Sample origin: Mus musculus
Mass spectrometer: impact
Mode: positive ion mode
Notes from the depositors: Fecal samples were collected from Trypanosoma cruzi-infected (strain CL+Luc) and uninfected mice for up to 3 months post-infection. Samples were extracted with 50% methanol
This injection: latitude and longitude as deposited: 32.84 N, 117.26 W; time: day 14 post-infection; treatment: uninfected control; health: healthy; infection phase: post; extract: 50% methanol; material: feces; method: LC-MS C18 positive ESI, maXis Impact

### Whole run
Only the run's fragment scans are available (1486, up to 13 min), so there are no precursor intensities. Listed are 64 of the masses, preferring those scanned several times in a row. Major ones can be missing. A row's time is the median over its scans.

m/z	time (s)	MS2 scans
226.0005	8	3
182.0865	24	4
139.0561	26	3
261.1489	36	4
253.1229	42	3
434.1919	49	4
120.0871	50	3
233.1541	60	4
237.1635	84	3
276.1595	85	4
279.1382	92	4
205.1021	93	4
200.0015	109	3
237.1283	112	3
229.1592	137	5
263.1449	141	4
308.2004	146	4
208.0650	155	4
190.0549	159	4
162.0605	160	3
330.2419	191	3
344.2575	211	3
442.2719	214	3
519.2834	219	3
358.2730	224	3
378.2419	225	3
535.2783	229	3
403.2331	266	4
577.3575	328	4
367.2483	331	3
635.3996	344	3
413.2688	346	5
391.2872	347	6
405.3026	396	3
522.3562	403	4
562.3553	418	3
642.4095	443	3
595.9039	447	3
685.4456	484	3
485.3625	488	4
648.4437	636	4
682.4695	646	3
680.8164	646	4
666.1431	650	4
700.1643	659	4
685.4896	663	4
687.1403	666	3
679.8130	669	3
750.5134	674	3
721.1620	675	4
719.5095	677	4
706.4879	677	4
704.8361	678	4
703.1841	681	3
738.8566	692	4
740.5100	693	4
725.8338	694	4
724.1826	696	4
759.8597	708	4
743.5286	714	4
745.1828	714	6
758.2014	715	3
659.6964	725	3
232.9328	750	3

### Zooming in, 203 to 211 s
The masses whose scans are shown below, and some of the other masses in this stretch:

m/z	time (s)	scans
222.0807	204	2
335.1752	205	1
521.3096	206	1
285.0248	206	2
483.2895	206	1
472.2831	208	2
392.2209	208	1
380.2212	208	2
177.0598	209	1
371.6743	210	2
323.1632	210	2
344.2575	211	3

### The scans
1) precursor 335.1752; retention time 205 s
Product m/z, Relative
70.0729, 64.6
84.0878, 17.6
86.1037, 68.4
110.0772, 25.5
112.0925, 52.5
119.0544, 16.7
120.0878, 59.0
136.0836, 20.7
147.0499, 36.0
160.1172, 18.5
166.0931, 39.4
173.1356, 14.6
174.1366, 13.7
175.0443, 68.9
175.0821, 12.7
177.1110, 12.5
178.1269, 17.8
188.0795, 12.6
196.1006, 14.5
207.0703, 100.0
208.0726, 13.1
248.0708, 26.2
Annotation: Tentative composition C16H23N4O4+. A better scan would help confirm this.

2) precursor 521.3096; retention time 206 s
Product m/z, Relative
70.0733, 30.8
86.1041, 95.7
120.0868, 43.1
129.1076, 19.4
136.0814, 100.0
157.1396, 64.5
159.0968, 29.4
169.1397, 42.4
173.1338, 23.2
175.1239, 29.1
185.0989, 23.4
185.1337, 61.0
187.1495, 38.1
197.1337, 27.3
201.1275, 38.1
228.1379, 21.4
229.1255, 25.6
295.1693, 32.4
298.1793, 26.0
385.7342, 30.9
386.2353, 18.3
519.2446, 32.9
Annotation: Small ions: 173.1338 C13H17+.

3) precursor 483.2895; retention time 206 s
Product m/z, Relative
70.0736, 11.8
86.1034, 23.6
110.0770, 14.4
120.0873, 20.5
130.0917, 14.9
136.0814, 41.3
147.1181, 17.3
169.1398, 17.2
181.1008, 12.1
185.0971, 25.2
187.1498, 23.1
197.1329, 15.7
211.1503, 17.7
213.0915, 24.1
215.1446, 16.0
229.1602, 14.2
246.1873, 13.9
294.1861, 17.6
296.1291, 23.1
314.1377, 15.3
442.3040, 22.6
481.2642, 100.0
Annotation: Small ions: 147.1181 C11H15+.

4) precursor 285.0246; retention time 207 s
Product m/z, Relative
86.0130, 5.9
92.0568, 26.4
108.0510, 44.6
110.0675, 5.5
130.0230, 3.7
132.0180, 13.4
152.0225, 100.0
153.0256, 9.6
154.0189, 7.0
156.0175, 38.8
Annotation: Tentative composition C10H10ClN4O2S+.

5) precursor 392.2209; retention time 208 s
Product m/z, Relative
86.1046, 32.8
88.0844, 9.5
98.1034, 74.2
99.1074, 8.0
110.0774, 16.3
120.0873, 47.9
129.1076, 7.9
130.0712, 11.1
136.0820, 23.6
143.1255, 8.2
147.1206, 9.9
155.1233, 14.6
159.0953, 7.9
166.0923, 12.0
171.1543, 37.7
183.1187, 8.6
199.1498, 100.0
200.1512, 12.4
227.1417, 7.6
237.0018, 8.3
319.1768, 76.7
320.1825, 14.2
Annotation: Tentative composition C20H30N3O5+. A better scan would help confirm this.

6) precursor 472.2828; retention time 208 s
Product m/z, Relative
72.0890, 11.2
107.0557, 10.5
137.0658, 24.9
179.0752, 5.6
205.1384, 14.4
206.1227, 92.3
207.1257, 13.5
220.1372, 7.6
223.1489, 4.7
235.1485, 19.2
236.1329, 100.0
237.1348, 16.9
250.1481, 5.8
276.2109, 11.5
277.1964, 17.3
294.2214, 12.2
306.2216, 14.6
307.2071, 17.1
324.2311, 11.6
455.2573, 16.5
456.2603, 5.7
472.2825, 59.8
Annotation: Tentative composition C26H38N3O5+. Estimated probability 0.64.
Possible structures for C26H37N3O5 [M+H]+ (probability):
  COc1cc(CCC(=O)NCCCN(CCCCN)C(=O)CCc2ccc(O)cc2)ccc1O (in silico) (7%)
  COc1cc(CCC(=O)NCCCCNCCCNC(=O)CCc2ccc(O)cc2)ccc1O (in silico) (3%)
  none of these (90%)
Peak formulas, by exact mass:
  m/z 223.1489 C17H19+
  m/z 235.1485 C18H19+
  m/z 277.1964 C21H25+
  m/z 307.2071 C22H27O+
  m/z 455.2573 C26H35N2O5+
  m/z 472.2825 C26H38N3O5+ (precursor)

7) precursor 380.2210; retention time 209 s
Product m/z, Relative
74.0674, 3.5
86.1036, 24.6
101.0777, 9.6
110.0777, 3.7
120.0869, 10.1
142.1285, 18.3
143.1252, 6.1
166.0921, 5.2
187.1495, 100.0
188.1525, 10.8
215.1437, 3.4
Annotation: C19H30N3O5+; most likely C19H29N3O5 as [M+H]+. No structure assigned. Estimated probability 0.92.
Possible structures for C19H29N3O5 [M+H]+ (probability):
  Thr-Leu-Phe, CC(C)CC(NC(=O)C(N)C(C)O)C(=O)NC(Cc1ccccc1)C(=O)O (12%)
  Thr-Ile-Phe, CCC(C)C(NC(=O)C(N)C(C)O)C(=O)NC(Cc1ccccc1)C(=O)O (11%)
  none of these (77%)
Peak formulas, by exact mass:
  m/z 187.1495 C14H19+

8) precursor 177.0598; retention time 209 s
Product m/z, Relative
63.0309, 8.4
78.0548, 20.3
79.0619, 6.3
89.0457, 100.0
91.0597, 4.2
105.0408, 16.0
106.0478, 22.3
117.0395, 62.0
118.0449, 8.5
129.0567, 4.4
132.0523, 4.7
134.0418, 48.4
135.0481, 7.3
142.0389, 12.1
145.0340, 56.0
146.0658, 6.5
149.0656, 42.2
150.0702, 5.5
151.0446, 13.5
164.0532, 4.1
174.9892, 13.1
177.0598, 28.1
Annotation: Tentative composition C7H13O3S+. A better scan would help confirm this. Some main peaks are unassigned, so the spectrum may be mixed.

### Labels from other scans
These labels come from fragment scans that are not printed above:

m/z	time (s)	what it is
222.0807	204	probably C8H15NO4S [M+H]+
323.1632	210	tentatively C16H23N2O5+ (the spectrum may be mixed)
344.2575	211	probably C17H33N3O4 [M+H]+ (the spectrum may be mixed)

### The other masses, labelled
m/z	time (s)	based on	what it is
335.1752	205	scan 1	tentatively C16H23N4O4+
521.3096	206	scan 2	not assigned
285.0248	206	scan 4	tentatively C10H10ClN4O2S+
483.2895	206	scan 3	not assigned
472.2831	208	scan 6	tentatively C26H38N3O5+
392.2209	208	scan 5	tentatively C20H30N3O5+
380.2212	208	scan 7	probably C19H29N3O5 [M+H]+
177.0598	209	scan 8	tentatively C7H13O3S+ (the spectrum may be mixed)
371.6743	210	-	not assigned